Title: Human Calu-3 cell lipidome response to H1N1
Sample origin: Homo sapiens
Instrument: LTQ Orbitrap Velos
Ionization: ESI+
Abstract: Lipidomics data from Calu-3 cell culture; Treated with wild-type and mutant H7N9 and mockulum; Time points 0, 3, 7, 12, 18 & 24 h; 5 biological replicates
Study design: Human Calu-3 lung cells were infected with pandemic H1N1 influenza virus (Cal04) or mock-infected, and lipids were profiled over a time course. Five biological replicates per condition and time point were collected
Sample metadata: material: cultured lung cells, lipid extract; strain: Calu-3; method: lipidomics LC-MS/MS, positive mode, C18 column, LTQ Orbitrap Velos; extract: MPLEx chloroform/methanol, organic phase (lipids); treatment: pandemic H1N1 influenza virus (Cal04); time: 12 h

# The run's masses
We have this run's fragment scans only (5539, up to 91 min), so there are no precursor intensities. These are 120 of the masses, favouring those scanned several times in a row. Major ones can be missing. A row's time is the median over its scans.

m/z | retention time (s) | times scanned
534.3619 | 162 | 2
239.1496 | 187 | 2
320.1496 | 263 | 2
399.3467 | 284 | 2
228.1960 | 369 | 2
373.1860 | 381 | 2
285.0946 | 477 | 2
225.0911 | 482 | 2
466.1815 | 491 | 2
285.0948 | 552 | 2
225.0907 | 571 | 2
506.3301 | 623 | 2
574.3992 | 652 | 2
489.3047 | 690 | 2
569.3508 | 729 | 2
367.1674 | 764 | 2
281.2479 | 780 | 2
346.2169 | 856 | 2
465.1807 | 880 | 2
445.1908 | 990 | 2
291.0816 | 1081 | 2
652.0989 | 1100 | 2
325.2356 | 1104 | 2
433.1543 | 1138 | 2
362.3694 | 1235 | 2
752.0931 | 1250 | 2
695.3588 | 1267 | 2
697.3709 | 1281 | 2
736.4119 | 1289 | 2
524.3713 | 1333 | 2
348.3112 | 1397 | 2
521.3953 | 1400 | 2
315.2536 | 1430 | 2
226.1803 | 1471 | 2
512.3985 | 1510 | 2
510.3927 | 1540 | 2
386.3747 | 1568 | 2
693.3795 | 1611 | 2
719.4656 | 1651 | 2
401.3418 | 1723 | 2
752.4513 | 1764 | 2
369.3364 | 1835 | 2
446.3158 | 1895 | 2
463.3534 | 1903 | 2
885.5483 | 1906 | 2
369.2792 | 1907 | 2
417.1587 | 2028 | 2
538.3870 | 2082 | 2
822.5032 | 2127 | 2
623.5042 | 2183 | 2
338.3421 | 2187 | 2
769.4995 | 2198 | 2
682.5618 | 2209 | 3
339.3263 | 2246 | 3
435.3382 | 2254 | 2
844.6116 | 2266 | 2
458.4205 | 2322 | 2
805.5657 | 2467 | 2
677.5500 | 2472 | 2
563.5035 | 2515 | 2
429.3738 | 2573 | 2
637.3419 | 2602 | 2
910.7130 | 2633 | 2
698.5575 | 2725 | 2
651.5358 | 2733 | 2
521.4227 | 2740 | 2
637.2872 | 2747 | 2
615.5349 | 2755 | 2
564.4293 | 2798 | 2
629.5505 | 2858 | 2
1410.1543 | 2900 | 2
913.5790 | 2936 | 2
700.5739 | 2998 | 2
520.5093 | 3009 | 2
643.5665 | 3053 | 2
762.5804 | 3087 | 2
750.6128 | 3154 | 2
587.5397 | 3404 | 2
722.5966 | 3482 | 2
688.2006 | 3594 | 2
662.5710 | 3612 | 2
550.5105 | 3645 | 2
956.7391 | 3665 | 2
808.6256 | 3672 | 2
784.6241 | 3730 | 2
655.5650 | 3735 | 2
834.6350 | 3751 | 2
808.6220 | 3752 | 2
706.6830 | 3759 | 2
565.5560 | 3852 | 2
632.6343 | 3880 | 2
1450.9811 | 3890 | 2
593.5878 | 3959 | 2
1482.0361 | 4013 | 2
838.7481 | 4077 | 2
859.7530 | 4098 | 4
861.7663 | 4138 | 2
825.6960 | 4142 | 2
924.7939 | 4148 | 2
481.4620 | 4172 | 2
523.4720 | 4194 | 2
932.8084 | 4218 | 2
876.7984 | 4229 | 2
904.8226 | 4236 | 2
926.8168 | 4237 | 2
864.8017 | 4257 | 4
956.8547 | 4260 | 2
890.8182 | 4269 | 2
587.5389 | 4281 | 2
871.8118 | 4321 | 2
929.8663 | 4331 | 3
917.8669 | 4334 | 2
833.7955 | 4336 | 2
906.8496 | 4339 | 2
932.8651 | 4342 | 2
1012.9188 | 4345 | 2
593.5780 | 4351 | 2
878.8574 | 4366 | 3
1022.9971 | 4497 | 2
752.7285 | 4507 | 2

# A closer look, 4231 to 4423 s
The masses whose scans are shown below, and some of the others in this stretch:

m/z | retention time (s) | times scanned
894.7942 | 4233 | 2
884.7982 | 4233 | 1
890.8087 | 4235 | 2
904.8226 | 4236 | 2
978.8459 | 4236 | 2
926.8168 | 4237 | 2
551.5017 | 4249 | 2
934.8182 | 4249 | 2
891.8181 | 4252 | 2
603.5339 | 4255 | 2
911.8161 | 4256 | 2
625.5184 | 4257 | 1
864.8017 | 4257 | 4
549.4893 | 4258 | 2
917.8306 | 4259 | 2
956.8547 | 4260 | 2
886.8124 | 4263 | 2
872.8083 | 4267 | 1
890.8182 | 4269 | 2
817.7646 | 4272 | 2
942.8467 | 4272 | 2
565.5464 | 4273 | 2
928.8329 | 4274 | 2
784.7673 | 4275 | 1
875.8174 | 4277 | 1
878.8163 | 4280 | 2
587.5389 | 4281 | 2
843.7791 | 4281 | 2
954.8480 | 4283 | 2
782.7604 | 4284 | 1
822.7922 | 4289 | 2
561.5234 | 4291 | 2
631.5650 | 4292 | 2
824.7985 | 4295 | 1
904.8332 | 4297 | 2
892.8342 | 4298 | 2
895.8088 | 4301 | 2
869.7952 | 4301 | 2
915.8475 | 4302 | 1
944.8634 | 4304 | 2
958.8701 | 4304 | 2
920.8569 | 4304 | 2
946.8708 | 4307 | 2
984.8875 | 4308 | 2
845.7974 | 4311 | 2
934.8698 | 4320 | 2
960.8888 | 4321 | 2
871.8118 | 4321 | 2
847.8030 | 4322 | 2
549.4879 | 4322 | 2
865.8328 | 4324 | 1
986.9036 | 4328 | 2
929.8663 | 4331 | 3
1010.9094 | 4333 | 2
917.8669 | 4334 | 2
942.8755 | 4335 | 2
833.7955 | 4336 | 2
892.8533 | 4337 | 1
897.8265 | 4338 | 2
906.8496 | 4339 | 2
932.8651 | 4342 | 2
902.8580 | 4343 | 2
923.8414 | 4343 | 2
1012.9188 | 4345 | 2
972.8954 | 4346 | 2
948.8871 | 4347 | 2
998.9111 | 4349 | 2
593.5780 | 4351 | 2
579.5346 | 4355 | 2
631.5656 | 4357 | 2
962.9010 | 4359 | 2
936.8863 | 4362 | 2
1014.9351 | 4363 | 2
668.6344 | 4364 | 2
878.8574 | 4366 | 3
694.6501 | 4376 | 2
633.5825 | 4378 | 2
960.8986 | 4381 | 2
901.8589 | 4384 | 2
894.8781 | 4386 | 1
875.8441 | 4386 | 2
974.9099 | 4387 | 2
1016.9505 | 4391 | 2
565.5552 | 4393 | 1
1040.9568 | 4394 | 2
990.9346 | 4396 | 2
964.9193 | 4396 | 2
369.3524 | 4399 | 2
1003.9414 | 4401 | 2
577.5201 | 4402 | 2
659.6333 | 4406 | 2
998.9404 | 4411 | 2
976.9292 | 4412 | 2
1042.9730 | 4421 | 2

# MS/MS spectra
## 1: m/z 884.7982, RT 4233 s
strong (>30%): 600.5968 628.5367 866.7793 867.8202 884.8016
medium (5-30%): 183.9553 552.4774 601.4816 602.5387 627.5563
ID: Best ion formula, uncertain: C57H104NO5+. What was isolated is the M+2 isotope of that ion.

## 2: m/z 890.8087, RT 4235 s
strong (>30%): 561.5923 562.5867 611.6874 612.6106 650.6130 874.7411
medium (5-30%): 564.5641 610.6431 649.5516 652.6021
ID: Best ion formula, uncertain: C56H106NO6+. What was isolated is the M+2 isotope of that ion.

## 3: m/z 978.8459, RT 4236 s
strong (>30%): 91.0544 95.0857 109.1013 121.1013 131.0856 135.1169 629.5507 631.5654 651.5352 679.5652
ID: Level 3: TG 60:7 | C63H108O6 | [M+NH4]+. Sum composition; the individual chains are not resolved.
Peak assignments: m/z 91.0544 C7H7+; m/z 95.0857 C7H11+; m/z 109.1013 C8H13+; m/z 121.1013 C9H13+; m/z 131.0856 C10H11+; m/z 135.1169 C10H15+; m/z 629.5507 C41H73O4+; m/z 631.5654 C41H75O4+; m/z 651.5352 C43H71O4+; m/z 679.5652 C45H75O4+

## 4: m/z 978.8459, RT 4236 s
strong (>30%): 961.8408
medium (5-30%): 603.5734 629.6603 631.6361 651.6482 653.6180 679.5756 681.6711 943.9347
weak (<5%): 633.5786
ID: Best ion formula, uncertain: C63H112NO6+.

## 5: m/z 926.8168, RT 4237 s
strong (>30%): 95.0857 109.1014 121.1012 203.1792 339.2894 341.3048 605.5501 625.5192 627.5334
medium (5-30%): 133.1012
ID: [M+NH4]+ of TG 56:5, C59H104O6 (rule-based lipid annotation).
Peak assignments: m/z 95.0857 C7H11+; m/z 109.1014 C8H13+; m/z 121.1012 C9H13+; m/z 133.1012 C10H13+; m/z 203.1792 C15H23+; m/z 339.2894 C21H39O3+; m/z 341.3048 C21H41O3+; m/z 605.5501 C39H73O4+; m/z 625.5192 C41H69O4+; m/z 627.5334 C41H71O4+

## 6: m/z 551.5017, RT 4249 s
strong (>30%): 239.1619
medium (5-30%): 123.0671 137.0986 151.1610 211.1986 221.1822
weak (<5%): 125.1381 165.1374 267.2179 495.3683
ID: Composition C35H67O4+; not identified further. This scan alone may not settle the call.

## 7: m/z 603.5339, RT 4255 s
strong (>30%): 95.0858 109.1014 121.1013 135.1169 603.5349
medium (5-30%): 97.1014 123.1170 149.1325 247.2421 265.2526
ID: Composition C39H71O4+; not identified further. Estimated probability 1.00. Likely class: Glycerolipids.
Peak assignments: m/z 95.0858 C7H11+; m/z 97.1014 C7H13+; m/z 109.1014 C8H13+; m/z 121.1013 C9H13+; m/z 123.1170 C9H15+; m/z 135.1169 C10H15+; m/z 149.1325 C11H17+; m/z 247.2421 C18H31+; m/z 265.2526 C18H33O+; m/z 603.5349 C39H71O4+ precursor

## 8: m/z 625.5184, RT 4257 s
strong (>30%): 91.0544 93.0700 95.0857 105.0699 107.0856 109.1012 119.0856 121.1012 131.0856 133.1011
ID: Likely formula C41H70O5 ([M+H-H2O]+, ion C41H69O4+). Estimated probability 0.97.
Peak assignments: m/z 91.0544 C7H7+; m/z 93.0700 C7H9+; m/z 95.0857 C7H11+; m/z 105.0699 C8H9+; m/z 107.0856 C8H11+; m/z 109.1012 C8H13+; m/z 119.0856 C9H11+; m/z 121.1012 C9H13+; m/z 131.0856 C10H11+; m/z 133.1011 C10H13+

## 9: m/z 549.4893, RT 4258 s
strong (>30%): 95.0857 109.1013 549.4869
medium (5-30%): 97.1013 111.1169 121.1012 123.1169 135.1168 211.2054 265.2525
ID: Composition C35H65O4+; not identified further. Estimated probability 0.99.
Peak assignments: m/z 95.0857 C7H11+; m/z 97.1013 C7H13+; m/z 109.1013 C8H13+; m/z 111.1169 C8H15+; m/z 121.1012 C9H13+; m/z 123.1169 C9H15+; m/z 135.1168 C10H15+; m/z 211.2054 C14H27O+; m/z 265.2525 C18H33O+; m/z 549.4869 C35H65O4+ precursor

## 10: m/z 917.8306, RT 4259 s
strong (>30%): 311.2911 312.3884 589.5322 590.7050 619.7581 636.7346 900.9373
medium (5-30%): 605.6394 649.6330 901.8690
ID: Best ion formula, uncertain: C57H109N2O6+. Another ion of the same compound would help confirm this.

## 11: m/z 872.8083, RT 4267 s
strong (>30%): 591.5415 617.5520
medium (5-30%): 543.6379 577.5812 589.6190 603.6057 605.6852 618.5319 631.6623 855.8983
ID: Best ion formula, uncertain: C56H106NO5+. Estimated probability 0.53.
Peak assignments: m/z 603.6057 C41H79O2+; m/z 617.5520 C40H73O4+

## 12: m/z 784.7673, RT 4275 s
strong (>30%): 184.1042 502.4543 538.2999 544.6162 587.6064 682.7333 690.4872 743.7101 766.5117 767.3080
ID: Best ion formula, uncertain: C49H100NO5+. What was isolated is the M+2 isotope of that ion.

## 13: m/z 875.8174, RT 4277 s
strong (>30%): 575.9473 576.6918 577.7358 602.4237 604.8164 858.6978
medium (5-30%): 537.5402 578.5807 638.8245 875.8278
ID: Best ion formula, uncertain: C55H107N2O5+. Another ion of the same compound would help confirm this.

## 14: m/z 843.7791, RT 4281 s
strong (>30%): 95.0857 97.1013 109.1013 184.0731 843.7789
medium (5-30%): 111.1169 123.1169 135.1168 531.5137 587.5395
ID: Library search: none. No confident formula. Fragments with one fitting formula: 135.1168 C10H15+, 123.1169 C9H15+, 111.1169 C8H15+, 109.1013 C8H13+, 97.1013 C7H13+, 95.0857 C7H11+.

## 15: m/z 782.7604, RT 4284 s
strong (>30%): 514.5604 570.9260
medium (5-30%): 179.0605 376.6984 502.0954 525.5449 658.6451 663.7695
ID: Best ion formula, uncertain: C49H100NO5+. This scan alone may not settle the call.

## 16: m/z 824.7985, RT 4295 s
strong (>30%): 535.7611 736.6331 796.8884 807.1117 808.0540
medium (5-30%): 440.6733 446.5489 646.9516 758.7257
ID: Best ion formula, uncertain: C52H104NO5+. What was isolated is the M+2 isotope of that ion.

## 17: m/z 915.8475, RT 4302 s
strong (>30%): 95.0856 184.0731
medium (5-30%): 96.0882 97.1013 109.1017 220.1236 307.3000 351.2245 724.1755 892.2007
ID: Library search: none. No confident formula. Fragments with one fitting formula: 109.1017 C8H13+, 97.1013 C7H13+, 95.0856 C7H11+.

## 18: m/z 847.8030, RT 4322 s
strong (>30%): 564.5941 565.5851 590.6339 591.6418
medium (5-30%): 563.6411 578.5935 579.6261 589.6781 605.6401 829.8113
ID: Best ion formula, uncertain: C55H105O5+. What was isolated is the M+2 isotope of that ion.

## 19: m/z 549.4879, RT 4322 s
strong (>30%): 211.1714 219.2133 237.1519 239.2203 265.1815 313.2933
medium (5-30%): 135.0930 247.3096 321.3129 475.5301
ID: Composition C35H65O4+; not identified further. This scan alone may not settle the call.

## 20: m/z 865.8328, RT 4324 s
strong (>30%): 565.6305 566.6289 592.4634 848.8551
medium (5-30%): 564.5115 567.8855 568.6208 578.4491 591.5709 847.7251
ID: Best ion formula, uncertain: C54H109N2O5+. Another ion of the same compound would help confirm this.

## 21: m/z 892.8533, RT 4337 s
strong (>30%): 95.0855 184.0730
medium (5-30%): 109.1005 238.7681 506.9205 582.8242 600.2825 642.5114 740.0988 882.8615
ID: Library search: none. No confident formula. Fragments with one fitting formula: 109.1005 C8H13+, 95.0855 C7H11+.

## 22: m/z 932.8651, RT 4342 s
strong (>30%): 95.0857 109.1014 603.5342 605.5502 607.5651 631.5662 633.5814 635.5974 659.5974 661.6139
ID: Lipid: TG 56:2 (C59H110O6, [M+NH4]+). Only the total of carbons and double bonds is known.
Peak assignments: m/z 95.0857 C7H11+; m/z 109.1014 C8H13+; m/z 603.5342 C39H71O4+; m/z 605.5502 C39H73O4+; m/z 607.5651 C39H75O4+; m/z 631.5662 C41H75O4+; m/z 633.5814 C41H77O4+; m/z 635.5974 C41H79O4+; m/z 659.5974 C43H79O4+; m/z 661.6139 C43H81O4+

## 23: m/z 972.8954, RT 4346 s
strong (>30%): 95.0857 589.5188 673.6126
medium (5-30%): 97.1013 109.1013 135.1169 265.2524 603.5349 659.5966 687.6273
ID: triacylglycerol; TG 59:3; C62H114O6; [M+NH4]+.
Peak assignments: m/z 95.0857 C7H11+; m/z 97.1013 C7H13+; m/z 109.1013 C8H13+; m/z 135.1169 C10H15+; m/z 265.2524 C18H33O+; m/z 589.5188 C38H69O4+; m/z 603.5349 C39H71O4+; m/z 659.5966 C43H79O4+; m/z 673.6126 C44H81O4+; m/z 687.6273 C45H83O4+

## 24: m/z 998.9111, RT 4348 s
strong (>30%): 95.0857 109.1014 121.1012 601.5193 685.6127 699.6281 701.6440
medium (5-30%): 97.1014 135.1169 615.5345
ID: [M+NH4]+ of TG 61:4, C64H116O6 (rule-based lipid annotation).
Peak assignments: m/z 95.0857 C7H11+; m/z 97.1014 C7H13+; m/z 109.1014 C8H13+; m/z 121.1012 C9H13+; m/z 135.1169 C10H15+; m/z 601.5193 C39H69O4+; m/z 615.5345 C40H71O4+; m/z 685.6127 C45H81O4+; m/z 699.6281 C46H83O4+; m/z 701.6440 C46H85O4+

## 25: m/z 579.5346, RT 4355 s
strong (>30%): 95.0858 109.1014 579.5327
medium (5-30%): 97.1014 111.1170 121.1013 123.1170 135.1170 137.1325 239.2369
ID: Best ion formula, uncertain: C37H71O4+. This scan alone may not settle the call. Estimated probability 0.79.
Peak assignments: m/z 95.0858 C7H11+; m/z 97.1014 C7H13+; m/z 109.1014 C8H13+; m/z 111.1170 C8H15+; m/z 121.1013 C9H13+; m/z 123.1170 C9H15+; m/z 135.1170 C10H15+; m/z 137.1325 C10H17+; m/z 239.2369 C16H31O+; m/z 579.5327 C37H71O4+ precursor

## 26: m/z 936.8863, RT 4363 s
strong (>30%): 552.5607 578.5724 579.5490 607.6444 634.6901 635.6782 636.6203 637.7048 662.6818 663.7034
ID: Best ion formula, uncertain: C59H116NO6+. What was isolated is the M+2 isotope of that ion.

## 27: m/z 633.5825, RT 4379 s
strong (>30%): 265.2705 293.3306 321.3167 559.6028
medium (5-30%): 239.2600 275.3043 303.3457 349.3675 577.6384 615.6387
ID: Best ion formula, uncertain: C41H77O4+.

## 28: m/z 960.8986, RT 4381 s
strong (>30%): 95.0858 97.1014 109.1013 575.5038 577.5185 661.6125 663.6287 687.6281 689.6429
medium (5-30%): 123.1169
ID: Lipid: TG 58:2 (C61H114O6, [M+NH4]+).
Peak assignments: m/z 95.0858 C7H11+; m/z 97.1014 C7H13+; m/z 109.1013 C8H13+; m/z 123.1169 C9H15+; m/z 575.5038 C37H67O4+; m/z 577.5185 C37H69O4+; m/z 661.6125 C43H81O4+; m/z 663.6287 C43H83O4+; m/z 687.6281 C45H83O4+; m/z 689.6429 C45H85O4+

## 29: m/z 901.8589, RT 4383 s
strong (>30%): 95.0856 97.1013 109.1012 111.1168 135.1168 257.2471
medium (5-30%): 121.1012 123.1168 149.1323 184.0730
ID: Best ion formula, uncertain: C59H113O5+.
Peak assignments: m/z 95.0856 C7H11+; m/z 97.1013 C7H13+; m/z 109.1012 C8H13+; m/z 111.1168 C8H15+; m/z 121.1012 C9H13+; m/z 123.1168 C9H15+; m/z 135.1168 C10H15+; m/z 149.1323 C11H17+; m/z 257.2471 C16H33O2+

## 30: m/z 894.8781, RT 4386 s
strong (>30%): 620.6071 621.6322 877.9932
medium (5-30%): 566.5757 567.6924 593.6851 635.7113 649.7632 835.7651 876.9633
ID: Best ion formula, uncertain: C57H114NO5+. What was isolated is the M+2 isotope of that ion.

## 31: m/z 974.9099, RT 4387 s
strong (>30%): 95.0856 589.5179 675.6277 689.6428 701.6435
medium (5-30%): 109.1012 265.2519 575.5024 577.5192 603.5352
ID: [M+NH4]+ of TG 59:2, C62H116O6 (rule-based lipid annotation). Only the total of carbons and double bonds is known.
Peak assignments: m/z 95.0856 C7H11+; m/z 109.1012 C8H13+; m/z 265.2519 C18H33O+; m/z 575.5024 C37H67O4+; m/z 577.5192 C37H69O4+; m/z 589.5179 C38H69O4+; m/z 603.5352 C39H71O4+; m/z 675.6277 C44H83O4+; m/z 689.6428 C45H85O4+; m/z 701.6435 C46H85O4+

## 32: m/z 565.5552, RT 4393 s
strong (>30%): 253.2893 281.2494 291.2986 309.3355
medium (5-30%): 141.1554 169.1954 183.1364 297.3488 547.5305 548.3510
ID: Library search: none. No confident formula. Fragments with one fitting formula: 169.1954 C12H25+.

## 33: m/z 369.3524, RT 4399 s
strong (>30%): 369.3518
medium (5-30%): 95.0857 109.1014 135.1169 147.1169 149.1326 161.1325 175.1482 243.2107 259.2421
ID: Composition C27H45+; not identified further. Estimated probability 1.00.
Peak assignments: m/z 95.0857 C7H11+; m/z 109.1014 C8H13+; m/z 135.1169 C10H15+; m/z 147.1169 C11H15+; m/z 149.1326 C11H17+; m/z 161.1325 C12H17+; m/z 175.1482 C13H19+ (C14H26 lost); m/z 243.2107 C18H27+ (C9H18 lost); m/z 259.2421 C19H31+ (C8H14 lost); m/z 369.3518 C27H45+ precursor

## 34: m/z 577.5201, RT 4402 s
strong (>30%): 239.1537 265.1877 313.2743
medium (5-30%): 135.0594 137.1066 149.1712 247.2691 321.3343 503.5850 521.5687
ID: Composition C37H69O4+; not identified further. This scan alone may not settle the call.

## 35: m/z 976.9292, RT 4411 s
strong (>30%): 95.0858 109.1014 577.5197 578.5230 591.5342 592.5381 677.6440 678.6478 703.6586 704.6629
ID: triacylglycerol; TG 59:1; C62H118O6; [M+NH4]+. Sum composition; the individual chains are not resolved.
Peak assignments: m/z 95.0858 C7H11+; m/z 109.1014 C8H13+; m/z 577.5197 C37H69O4+; m/z 591.5342 C38H71O4+; m/z 677.6440 C44H85O4+; m/z 703.6586 C46H87O4+

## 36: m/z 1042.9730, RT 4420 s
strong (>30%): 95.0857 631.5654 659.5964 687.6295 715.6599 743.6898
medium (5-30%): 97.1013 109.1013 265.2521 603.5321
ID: Best ion formula, uncertain: C67H128NO6+.
Peak assignments: m/z 95.0857 C7H11+; m/z 97.1013 C7H13+; m/z 109.1013 C8H13+; m/z 265.2521 C18H33O+; m/z 603.5321 C39H71O4+; m/z 631.5654 C41H75O4+; m/z 659.5964 C43H79O4+; m/z 687.6295 C45H83O4+; m/z 715.6599 C47H87O4+; m/z 743.6898 C49H91O4+

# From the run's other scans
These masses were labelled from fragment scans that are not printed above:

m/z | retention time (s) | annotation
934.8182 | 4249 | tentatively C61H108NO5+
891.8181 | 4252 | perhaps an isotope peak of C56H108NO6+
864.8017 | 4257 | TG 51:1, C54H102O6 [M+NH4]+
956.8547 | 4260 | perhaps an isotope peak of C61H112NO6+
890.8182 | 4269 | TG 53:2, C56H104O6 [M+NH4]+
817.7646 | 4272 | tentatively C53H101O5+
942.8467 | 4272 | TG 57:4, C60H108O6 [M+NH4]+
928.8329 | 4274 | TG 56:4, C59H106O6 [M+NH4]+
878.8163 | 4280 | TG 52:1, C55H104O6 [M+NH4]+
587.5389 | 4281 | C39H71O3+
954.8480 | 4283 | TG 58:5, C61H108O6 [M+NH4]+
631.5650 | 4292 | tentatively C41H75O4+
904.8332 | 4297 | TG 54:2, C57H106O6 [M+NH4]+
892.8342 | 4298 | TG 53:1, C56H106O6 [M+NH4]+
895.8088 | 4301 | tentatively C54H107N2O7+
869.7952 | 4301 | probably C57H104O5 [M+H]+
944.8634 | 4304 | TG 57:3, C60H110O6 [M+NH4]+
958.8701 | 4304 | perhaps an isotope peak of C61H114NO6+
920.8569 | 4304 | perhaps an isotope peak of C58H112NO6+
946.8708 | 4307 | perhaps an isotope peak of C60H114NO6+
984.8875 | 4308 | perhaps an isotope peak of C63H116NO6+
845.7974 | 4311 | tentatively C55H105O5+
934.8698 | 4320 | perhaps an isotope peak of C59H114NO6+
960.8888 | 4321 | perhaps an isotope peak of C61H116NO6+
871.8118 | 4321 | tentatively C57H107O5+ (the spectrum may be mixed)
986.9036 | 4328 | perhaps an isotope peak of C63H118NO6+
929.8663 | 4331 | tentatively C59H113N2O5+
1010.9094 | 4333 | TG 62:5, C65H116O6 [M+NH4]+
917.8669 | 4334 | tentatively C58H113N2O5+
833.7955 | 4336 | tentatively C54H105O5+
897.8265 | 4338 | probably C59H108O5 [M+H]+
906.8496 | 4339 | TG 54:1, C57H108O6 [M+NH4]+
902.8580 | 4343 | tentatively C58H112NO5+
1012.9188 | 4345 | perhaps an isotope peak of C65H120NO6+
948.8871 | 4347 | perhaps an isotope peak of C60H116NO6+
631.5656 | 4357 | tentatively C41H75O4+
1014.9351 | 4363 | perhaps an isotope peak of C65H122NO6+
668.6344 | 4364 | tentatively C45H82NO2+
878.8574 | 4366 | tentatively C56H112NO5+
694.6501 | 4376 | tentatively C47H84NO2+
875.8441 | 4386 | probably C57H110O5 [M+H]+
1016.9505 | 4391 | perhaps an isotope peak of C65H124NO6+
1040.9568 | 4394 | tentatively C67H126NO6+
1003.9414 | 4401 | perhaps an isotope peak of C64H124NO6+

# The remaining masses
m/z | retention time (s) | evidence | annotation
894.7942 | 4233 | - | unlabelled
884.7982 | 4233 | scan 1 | perhaps an isotope peak of C57H104NO5+
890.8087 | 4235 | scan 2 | perhaps an isotope peak of C56H106NO6+
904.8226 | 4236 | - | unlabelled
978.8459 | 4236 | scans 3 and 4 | TG 60:7, C63H108O6 [M+NH4]+
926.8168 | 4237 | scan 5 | TG 56:5, C59H104O6 [M+NH4]+
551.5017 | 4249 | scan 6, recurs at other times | probably C35H67O4+ (perhaps background, or a peak's tail)
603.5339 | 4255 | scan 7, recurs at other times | C39H71O4+ (perhaps background, or a peak's tail)
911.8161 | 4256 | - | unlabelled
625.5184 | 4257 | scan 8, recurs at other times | probably C41H70O5 [M+H-H2O]+ (perhaps background, or a peak's tail)
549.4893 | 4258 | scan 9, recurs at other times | C35H65O4+ (perhaps background, or a peak's tail)
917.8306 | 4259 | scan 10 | tentatively C57H109N2O6+
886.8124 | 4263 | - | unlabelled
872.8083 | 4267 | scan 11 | tentatively C56H106NO5+
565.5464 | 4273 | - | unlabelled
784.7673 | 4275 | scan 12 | perhaps an isotope peak of C49H100NO5+
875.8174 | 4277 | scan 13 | tentatively C55H107N2O5+
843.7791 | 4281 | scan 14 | unlabelled
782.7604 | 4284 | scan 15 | tentatively C49H100NO5+
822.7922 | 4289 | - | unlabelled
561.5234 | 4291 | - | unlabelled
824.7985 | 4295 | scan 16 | perhaps an isotope peak of C52H104NO5+
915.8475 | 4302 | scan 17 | unlabelled
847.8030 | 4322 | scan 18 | perhaps an isotope peak of C55H105O5+
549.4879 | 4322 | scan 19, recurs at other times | probably C35H65O4+ (perhaps background, or a peak's tail)
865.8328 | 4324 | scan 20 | tentatively C54H109N2O5+
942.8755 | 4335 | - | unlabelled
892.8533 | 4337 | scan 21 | unlabelled
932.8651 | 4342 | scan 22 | TG 56:2, C59H110O6 [M+NH4]+
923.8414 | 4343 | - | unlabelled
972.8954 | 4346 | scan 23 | TG 59:3, C62H114O6 [M+NH4]+
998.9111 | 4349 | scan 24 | TG 61:4, C64H116O6 [M+NH4]+
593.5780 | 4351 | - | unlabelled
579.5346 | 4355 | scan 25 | tentatively C37H71O4+
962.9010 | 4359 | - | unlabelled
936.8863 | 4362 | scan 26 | perhaps an isotope peak of C59H116NO6+
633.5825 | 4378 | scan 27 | tentatively C41H77O4+
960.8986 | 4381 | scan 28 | TG 58:2, C61H114O6 [M+NH4]+
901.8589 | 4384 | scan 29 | tentatively C59H113O5+
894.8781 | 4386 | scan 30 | perhaps an isotope peak of C57H114NO5+
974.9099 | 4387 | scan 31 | TG 59:2, C62H116O6 [M+NH4]+
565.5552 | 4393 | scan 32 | unlabelled
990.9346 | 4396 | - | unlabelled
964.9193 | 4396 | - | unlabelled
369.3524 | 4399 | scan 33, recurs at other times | C27H45+ (perhaps background, or a peak's tail)
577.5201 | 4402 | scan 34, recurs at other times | probably C37H69O4+ (perhaps background, or a peak's tail)
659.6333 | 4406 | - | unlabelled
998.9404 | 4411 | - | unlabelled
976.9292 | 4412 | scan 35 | TG 59:1, C62H118O6 [M+NH4]+
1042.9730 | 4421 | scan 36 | tentatively C67H128NO6+